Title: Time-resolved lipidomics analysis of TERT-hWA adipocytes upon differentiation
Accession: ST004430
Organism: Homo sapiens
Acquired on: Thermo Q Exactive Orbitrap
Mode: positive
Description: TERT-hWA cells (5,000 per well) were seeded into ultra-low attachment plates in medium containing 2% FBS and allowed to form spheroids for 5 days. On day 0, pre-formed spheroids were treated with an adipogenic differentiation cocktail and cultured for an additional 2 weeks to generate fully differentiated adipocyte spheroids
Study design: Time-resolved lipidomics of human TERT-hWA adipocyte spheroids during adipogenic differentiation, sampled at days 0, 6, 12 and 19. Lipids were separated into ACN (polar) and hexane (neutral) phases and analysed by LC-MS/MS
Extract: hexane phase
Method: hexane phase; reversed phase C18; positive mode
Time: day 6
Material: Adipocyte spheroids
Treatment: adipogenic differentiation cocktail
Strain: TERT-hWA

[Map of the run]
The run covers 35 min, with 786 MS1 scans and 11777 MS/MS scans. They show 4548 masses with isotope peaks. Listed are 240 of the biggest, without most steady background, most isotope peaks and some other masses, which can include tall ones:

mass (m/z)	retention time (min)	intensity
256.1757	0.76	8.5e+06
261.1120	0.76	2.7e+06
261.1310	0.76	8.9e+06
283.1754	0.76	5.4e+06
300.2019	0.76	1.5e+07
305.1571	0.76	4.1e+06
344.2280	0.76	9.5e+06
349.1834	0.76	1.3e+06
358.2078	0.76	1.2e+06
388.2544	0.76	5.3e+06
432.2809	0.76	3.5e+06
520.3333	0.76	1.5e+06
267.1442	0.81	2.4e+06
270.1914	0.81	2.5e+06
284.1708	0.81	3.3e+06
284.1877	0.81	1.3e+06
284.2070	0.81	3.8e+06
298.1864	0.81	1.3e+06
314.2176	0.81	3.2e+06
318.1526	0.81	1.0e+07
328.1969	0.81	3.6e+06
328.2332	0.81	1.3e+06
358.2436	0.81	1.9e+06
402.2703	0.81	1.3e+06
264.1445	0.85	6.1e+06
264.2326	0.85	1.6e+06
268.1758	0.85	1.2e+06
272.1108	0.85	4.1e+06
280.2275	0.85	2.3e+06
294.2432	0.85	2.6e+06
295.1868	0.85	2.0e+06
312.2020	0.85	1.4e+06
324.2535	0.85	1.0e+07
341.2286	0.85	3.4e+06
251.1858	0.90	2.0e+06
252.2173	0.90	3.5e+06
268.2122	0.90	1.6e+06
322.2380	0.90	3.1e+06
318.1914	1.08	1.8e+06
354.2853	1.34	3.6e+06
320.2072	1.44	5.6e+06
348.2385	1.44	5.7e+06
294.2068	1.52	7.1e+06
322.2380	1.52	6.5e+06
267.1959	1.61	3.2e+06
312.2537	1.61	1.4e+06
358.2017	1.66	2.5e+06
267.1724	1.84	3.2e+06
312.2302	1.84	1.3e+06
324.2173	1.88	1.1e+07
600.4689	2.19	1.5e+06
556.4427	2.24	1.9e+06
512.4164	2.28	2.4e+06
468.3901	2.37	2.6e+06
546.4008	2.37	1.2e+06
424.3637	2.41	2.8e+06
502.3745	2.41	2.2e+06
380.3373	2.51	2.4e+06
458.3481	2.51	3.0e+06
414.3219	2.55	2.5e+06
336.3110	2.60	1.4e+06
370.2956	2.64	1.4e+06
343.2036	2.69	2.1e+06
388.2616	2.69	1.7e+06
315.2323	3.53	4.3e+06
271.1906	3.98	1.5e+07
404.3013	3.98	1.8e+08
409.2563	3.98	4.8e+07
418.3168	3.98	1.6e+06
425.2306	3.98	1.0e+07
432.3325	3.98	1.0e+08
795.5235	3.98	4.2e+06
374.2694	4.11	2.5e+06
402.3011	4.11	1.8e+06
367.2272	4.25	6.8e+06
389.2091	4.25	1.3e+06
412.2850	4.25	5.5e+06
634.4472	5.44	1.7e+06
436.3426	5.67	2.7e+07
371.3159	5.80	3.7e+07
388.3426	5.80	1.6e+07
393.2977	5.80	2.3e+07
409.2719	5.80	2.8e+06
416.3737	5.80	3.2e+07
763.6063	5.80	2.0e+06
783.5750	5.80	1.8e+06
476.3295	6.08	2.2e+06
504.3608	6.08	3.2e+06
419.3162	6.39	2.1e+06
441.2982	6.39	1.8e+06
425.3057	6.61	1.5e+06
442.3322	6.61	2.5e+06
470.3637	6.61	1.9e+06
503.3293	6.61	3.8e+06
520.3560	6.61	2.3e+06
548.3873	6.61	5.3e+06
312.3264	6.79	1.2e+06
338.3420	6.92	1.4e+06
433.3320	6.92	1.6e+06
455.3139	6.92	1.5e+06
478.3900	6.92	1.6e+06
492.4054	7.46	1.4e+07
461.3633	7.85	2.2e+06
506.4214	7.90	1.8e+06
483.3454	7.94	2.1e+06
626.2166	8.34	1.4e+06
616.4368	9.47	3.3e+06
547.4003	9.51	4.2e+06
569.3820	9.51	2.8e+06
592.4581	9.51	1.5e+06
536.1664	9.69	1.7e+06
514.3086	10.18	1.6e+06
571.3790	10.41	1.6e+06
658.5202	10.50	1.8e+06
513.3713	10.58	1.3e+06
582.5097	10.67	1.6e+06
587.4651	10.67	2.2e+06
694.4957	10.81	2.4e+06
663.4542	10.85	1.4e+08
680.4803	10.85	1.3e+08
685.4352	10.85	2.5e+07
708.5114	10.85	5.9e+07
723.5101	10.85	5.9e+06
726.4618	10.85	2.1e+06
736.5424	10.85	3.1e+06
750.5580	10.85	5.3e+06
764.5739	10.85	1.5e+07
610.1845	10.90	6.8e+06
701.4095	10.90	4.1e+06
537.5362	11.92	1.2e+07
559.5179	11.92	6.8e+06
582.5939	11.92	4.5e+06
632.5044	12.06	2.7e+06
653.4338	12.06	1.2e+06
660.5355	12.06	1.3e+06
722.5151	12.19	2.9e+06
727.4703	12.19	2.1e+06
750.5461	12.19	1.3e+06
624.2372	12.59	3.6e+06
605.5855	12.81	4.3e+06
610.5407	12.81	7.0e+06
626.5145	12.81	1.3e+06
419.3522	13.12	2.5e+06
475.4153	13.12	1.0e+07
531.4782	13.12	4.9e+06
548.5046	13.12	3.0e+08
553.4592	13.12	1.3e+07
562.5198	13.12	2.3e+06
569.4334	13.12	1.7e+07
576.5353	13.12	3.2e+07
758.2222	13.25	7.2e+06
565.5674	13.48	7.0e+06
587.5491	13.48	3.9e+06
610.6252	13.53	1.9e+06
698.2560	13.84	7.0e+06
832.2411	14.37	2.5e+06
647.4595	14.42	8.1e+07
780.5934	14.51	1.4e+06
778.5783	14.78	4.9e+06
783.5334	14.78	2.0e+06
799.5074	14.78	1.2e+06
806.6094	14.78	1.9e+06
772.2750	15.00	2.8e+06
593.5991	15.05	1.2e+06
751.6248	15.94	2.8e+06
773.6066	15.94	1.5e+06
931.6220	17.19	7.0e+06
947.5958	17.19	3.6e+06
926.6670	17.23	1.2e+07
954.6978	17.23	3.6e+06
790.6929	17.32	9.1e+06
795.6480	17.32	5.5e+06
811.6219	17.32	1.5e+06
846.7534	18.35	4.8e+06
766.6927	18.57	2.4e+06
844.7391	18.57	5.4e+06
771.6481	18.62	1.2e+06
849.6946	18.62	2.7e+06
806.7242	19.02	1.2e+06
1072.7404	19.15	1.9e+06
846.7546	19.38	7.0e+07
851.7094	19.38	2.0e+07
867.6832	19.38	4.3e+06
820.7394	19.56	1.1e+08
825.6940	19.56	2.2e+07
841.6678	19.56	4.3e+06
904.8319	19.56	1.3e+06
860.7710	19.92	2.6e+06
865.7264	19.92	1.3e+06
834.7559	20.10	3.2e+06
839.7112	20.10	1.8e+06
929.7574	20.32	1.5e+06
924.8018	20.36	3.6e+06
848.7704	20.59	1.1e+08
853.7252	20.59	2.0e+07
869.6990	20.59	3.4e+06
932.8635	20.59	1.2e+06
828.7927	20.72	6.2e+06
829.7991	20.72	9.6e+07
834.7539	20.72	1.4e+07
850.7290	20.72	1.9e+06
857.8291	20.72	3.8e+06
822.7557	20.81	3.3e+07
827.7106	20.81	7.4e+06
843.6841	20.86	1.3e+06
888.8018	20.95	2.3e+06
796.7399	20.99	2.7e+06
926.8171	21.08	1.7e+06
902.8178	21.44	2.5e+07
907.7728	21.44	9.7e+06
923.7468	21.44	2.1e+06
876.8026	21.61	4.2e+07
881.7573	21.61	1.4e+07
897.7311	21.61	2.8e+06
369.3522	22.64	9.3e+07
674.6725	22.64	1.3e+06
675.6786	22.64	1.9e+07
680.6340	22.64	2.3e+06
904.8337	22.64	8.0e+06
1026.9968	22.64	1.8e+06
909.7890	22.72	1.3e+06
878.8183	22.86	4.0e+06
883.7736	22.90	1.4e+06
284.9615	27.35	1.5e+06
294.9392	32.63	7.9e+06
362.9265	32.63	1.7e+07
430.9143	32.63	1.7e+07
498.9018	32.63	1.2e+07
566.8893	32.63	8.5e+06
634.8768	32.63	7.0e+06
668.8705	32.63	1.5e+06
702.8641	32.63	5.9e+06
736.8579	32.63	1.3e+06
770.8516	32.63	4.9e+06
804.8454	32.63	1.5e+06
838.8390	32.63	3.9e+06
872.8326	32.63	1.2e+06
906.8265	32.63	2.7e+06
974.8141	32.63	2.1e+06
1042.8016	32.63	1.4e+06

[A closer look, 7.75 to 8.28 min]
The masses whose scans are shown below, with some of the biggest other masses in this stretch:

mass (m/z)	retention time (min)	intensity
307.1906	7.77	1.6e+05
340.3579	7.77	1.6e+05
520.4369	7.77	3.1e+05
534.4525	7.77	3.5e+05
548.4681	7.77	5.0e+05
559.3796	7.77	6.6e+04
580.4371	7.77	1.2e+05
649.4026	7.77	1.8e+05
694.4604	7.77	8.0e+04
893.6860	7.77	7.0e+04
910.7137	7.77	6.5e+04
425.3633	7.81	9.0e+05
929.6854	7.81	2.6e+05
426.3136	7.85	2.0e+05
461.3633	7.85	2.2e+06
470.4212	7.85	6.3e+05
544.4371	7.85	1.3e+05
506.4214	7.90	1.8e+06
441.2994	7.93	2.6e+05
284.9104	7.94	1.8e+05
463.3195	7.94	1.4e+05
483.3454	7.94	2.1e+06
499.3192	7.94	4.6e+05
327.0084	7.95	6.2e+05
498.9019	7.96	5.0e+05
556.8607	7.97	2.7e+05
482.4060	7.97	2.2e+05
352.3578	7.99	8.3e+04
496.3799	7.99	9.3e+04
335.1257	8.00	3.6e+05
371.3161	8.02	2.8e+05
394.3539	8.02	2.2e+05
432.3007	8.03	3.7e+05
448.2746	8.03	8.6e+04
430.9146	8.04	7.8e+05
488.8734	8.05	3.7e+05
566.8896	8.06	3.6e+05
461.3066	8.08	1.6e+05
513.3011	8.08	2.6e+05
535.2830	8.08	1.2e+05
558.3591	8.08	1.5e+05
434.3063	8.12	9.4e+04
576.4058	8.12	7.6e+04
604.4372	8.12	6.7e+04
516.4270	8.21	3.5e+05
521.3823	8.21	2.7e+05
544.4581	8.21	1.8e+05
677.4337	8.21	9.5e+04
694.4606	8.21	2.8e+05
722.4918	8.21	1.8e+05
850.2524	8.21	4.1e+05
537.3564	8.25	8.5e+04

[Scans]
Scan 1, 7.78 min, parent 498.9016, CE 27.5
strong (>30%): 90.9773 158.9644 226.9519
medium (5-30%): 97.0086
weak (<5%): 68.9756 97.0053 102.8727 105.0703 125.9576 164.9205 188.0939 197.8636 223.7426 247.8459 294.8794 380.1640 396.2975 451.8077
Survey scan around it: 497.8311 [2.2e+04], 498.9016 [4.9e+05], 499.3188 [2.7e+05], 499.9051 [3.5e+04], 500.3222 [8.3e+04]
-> Likely salt cluster ion. Estimated probability 0.96.

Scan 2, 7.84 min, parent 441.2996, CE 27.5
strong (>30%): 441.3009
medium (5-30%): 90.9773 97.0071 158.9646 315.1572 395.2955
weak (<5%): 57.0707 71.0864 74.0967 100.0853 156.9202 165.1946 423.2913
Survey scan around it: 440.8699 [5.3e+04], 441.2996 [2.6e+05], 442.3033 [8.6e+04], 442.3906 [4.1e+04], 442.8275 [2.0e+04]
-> Best ion formula, uncertain: C26H42NaO4+. This scan alone may not settle the call.

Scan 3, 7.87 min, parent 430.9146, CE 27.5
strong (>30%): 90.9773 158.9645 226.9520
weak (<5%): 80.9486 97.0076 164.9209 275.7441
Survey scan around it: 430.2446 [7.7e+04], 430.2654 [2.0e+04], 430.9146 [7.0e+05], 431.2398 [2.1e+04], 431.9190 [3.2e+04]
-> Likely salt cluster ion. Estimated probability 0.84.

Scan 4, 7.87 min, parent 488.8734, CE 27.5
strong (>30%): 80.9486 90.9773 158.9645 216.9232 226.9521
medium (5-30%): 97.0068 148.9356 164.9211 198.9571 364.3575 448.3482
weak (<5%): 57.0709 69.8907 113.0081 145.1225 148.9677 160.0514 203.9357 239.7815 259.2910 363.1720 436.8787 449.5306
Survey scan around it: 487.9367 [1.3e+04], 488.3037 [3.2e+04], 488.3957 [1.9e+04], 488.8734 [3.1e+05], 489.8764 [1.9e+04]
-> Likely inorganic or metal-containing ion. Estimated probability 0.80.

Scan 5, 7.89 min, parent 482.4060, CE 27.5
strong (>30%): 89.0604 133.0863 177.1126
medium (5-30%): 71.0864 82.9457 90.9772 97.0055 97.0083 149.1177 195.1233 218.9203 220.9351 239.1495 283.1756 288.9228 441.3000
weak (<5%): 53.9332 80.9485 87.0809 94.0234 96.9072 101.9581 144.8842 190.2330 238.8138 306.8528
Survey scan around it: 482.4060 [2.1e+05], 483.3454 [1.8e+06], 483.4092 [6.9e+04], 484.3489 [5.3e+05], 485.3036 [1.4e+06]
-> Ion C25H56NO7+, likely [M+NH4]+ of C25H52O7; structure open. Estimated probability 0.88. Likely class: Organooxygen compounds.
Chance of each structure for C25H52O7 [M+NH4]+: CCCCCCCCCCCCCOCCOCCOCCOCCOCCOCCO (0.27); CCCCCCCCCCCC(C)OCCOCCOCCOCCOCCOCCO (in silico) (0.08); something else (0.65)

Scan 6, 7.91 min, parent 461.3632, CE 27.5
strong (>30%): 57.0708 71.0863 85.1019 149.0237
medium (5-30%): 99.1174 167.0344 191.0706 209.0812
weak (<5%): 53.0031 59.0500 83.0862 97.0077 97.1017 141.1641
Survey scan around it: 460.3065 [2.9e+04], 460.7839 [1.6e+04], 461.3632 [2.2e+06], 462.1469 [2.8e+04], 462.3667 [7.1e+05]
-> Tentatively CC(C)CCCCCCCCOC(=O)c1ccccc1C(=O)OCCCCCCCC(C)C or a related isomer (C29H48O4, [M+H]+). Estimated probability 0.51. Likely class: Benzene and substituted derivatives.
Chance of each structure for C29H48O4 [M+H]+: CC(C)CCCCCCCCOC(=O)c1ccccc1C(=O)OCCCCCCCC(C)C (0.16); 1-O-decyl 2-O-undecyl benzene-1,2-dicarboxylate, CCCCCCCCCCCOC(=O)c1ccccc1C(=O)OCCCCCCCCCC (0.08); CC(C)CCCCCCCCCCOC(=O)c1ccccc1C(=O)OCCCCCC(C)C (0.05); 1-O-decyl 2-O-(9-methyldecyl) benzene-1,2-dicarboxylate, CCCCCCCCCCOC(=O)c1ccccc1C(=O)OCCCCCCCCC(C)C (0.04); 2-O-(8-methylnonyl) 1-O-undecyl benzene-1,2-dicarboxylate, CCCCCCCCCCCOC(=O)c1ccccc1C(=O)OCCCCCCCC(C)C (0.03); something else (0.64)

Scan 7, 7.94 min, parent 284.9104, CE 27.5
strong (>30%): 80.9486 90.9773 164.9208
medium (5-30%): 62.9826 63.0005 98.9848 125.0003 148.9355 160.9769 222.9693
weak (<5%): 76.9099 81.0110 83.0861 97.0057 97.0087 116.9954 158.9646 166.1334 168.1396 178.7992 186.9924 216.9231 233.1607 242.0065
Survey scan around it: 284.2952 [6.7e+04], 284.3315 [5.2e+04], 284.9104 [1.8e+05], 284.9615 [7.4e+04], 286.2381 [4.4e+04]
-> Likely inorganic or metal-containing ion. Estimated probability 0.80. The spectrum may be mixed.

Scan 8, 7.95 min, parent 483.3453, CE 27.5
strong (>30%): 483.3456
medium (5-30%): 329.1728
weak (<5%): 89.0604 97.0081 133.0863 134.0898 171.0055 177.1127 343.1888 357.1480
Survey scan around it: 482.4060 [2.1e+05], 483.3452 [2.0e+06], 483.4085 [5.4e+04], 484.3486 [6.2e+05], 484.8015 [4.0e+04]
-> Appears at about the same time as scan 6, and the two masses fit one molecule, C29H48O4, as [M+H]+ there and [M+Na]+ here. Going by this scan only: Tentatively 1-O-decyl 2-O-(9-methyldecyl) benzene-1,2-dicarboxylate, CCCCCCCCCCOC(=O)c1ccccc1C(=O)OCCCCCCCCC(C)C or a related isomer (C29H48O4, [M+Na]+). Estimated probability 0.52. Likely class: Benzene and substituted derivatives.

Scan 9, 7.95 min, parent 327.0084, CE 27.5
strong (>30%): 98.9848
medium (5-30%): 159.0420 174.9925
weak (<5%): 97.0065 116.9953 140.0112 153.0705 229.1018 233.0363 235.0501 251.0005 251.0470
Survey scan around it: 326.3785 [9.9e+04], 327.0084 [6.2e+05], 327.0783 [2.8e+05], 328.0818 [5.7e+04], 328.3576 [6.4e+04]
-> Best ion formula, uncertain: C9H19Cl3O4P+.

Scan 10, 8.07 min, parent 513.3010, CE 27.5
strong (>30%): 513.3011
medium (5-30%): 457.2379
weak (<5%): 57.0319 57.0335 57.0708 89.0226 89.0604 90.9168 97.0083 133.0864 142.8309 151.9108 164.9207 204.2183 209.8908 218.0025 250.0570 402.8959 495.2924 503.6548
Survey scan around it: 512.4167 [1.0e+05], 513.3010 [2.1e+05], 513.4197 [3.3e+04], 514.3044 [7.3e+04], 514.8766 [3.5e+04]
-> Mass differences fit H2O to 495.2924. Low-mass fragments fit 133.0864 C6H13O3+, 89.0604 C4H9O2+, 57.0335 C3H5O+. Often a marker: 133.0864 (polyethylene glycol unit), 89.0604 (polyethylene glycol unit); isomers are possible.

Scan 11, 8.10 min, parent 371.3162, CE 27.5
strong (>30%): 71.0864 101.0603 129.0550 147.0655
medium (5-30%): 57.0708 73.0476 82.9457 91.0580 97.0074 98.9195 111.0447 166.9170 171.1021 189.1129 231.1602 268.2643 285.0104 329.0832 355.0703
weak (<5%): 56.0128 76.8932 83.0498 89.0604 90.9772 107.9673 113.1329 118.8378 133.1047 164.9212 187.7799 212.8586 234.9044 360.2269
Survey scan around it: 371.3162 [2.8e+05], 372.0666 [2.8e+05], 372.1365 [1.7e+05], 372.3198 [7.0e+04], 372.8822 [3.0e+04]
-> Assigned product ions: 147.0655 C6H11O4+, 129.0550 C6H9O3+, 101.0603 C5H9O2+. [M+H]+ of C22H42O4; best candidate, uncertain: Di(2-ethylhexyl) adipate, CCCCC(CC)COC(=O)CCCCC(=O)OCC(CC)CCCC. Estimated probability 0.67. Likely class: Fatty Acyls.
Chance of each structure for C22H42O4 [M+H]+: Di(2-ethylhexyl) adipate, CCCCC(CC)COC(=O)CCCCC(=O)OCC(CC)CCCC (0.67); Dioctyl adipate, CCCCCCCCOC(=O)CCCCC(=O)OCCCCCCCC (0.08); something else (0.25)

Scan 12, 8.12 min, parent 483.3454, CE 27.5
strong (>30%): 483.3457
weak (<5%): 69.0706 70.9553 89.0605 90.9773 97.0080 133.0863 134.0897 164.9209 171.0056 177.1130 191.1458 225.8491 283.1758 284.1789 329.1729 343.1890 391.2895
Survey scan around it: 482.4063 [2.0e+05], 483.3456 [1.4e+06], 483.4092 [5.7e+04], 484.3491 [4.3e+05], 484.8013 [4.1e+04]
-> This mass peaks at the same time as that of scan 6, and together they fit one molecule, C29H48O4, as [M+H]+ there and [M+Na]+ here. So this ion is probably C29H48NaO4+.
Chance of each structure for C29H48O4 [M+Na]+: CCCCCCCCCCCOC(=O)c1ccc(C(=O)OCCCCCCCCCC)cc1 (in silico) (0.12); 1-O-decyl 2-O-undecyl benzene-1,2-dicarboxylate, CCCCCCCCCCCOC(=O)c1ccccc1C(=O)OCCCCCCCCCC (0.04); something else (0.84)

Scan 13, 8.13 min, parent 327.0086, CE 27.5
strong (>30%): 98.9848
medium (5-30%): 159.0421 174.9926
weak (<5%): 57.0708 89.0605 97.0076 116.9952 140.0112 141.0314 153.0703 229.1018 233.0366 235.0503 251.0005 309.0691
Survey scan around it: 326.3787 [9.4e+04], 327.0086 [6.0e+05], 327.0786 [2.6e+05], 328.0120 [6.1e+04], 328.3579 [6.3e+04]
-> Best ion formula, uncertain: C9H19Cl3O4P+.

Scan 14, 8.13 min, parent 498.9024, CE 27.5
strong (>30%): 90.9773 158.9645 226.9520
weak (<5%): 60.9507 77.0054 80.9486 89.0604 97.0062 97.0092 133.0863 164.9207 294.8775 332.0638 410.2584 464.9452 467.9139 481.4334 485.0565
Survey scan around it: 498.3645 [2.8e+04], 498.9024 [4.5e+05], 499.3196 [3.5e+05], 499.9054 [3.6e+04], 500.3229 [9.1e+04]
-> Likely salt cluster ion. Estimated probability 0.96.

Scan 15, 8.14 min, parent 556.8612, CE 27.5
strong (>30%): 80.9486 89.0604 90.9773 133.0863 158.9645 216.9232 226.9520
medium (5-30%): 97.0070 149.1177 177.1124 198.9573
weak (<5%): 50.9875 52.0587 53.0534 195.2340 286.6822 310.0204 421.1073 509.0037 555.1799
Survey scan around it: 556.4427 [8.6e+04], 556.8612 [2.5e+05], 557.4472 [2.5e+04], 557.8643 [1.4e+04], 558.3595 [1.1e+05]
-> Likely inorganic or metal-containing ion. Estimated probability 0.80.

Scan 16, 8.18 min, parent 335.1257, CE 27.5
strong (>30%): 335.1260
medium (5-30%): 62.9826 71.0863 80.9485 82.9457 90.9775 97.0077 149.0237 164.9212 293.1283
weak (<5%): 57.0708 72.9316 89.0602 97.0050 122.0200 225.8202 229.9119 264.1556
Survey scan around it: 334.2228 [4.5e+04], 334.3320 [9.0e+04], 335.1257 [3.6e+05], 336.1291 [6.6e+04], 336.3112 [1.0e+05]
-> Probably not a sample metabolite as such: calcium adduct ion, CaC12H25NO7+. Estimated probability 0.55.

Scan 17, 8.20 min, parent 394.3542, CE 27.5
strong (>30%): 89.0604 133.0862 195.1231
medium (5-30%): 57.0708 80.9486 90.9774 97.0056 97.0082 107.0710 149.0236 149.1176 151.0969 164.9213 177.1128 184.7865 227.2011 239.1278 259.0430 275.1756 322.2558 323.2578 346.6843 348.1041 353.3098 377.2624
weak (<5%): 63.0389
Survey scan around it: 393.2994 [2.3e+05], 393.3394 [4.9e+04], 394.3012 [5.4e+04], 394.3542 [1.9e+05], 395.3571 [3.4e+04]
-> Low-mass fragments fit 151.0969 C6H15O4+, 149.1176 C7H17O3+, 133.0862 C6H13O3+, 107.0710 C4H11O3+, 89.0604 C4H9O2+. Often a marker: 133.0862 (polyethylene glycol unit), 89.0604 (polyethylene glycol unit); isomers are possible.

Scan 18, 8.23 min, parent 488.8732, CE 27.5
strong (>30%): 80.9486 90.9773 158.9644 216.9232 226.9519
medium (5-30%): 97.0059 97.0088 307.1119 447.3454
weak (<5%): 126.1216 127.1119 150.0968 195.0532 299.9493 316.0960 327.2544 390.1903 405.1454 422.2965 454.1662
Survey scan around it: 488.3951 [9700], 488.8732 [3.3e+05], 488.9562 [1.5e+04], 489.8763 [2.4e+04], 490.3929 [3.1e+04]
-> Likely inorganic or metal-containing ion. Estimated probability 0.80.

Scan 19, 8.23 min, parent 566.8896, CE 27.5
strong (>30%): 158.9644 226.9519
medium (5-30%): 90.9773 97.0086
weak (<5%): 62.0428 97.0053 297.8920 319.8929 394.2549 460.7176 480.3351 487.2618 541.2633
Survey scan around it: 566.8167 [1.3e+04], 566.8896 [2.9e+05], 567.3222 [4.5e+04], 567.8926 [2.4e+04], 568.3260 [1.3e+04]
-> Likely salt cluster ion. Estimated probability 0.80.

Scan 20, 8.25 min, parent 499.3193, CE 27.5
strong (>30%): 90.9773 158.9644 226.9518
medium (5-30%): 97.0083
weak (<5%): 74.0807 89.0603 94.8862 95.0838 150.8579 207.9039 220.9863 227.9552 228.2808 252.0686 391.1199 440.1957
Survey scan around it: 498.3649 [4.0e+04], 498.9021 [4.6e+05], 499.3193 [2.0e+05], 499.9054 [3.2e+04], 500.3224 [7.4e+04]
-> This mass peaks at the same time as that of scan 6, and the two masses fit one molecule, C29H48O4, as [M+H]+ there and [M+K]+ here. That would make the ion C29H48KO4+.

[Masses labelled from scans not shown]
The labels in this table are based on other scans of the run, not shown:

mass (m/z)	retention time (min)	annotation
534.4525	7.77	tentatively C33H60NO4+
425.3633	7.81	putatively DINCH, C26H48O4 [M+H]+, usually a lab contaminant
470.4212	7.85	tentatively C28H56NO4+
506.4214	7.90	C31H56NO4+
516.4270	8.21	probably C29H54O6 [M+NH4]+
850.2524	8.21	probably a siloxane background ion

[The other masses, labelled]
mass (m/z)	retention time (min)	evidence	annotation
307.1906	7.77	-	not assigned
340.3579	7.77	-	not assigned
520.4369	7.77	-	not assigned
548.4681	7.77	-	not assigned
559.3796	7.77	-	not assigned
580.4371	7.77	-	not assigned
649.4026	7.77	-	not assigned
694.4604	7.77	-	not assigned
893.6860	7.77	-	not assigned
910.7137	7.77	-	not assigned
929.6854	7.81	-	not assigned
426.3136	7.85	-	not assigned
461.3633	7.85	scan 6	tentatively CC(C)CCCCCCCCOC(=O)c1ccccc1C(=O)OCCCCCCCC(C)C or an isomer, C29H48O4 [M+H]+, usually a lab contaminant
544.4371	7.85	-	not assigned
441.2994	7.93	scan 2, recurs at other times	tentatively C26H42NaO4+ (perhaps background, or a peak's tail)
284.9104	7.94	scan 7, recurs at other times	probably an inorganic or metal-containing ion (perhaps background, or a peak's tail)
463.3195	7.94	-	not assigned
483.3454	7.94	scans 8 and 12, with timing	tentatively 1-O-decyl 2-O-(9-methyldecyl) benzene-1,2-dicarboxylate or an isomer, C29H48O4 [M+Na]+, usually a lab contaminant, though it may just be [M+Na]+ of the molecule that gives 461.3633 (C29H48O4), usually a lab contaminant
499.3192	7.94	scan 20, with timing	probably [M+K]+ of the molecule that gives 461.3633 (C29H48O4), usually a lab contaminant
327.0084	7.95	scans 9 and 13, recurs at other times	tentatively C9H19Cl3O4P+ (perhaps background, or a peak's tail)
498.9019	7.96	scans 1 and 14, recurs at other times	probably a salt cluster ion (perhaps background, or a peak's tail)
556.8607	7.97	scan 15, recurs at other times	probably an inorganic or metal-containing ion (perhaps background, or a peak's tail)
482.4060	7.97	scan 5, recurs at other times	probably C25H52O7 [M+NH4]+ (perhaps background, or a peak's tail)
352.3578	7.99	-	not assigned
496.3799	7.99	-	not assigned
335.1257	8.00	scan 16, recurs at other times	probably a calcium adduct ion (perhaps background, or a peak's tail)
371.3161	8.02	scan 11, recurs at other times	tentatively Di(2-ethylhexyl) adipate, C22H42O4 [M+H]+, usually a lab contaminant (perhaps background, or a peak's tail)
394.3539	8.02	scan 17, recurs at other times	not assigned (perhaps background, or a peak's tail)
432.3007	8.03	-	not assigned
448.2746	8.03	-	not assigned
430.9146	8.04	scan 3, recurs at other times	probably a salt cluster ion (perhaps background, or a peak's tail)
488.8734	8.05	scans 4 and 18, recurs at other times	probably an inorganic or metal-containing ion (perhaps background, or a peak's tail)
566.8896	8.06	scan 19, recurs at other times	probably a salt cluster ion (perhaps background, or a peak's tail)
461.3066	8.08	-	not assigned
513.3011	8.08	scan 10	not assigned
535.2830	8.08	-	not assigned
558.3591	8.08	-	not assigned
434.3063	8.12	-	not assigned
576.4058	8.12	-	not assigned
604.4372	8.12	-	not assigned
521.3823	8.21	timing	probably [M+Na]+ of the molecule that gives 516.4270 (C29H54O6)
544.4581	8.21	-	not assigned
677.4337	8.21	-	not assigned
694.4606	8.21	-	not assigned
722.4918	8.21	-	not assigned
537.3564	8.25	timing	probably [M+K]+ of the molecule that gives 516.4270 (C29H54O6)

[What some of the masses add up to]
- At 7.85 min, 2 masses probably come from one molecule, tentatively CC(C)CCCCCCCCOC(=O)c1ccccc1C(=O)OCCCCCCCC(C)C or an isomer (C29H48O4), usually a lab contaminant: 461.3633 [M+H]+ and 499.3192 [M+K]+.
- At 8.21 min, 3 masses probably come from one molecule, C29H54O6: 516.4270 [M+NH4]+, 521.3823 [M+Na]+ and 537.3564 [M+K]+.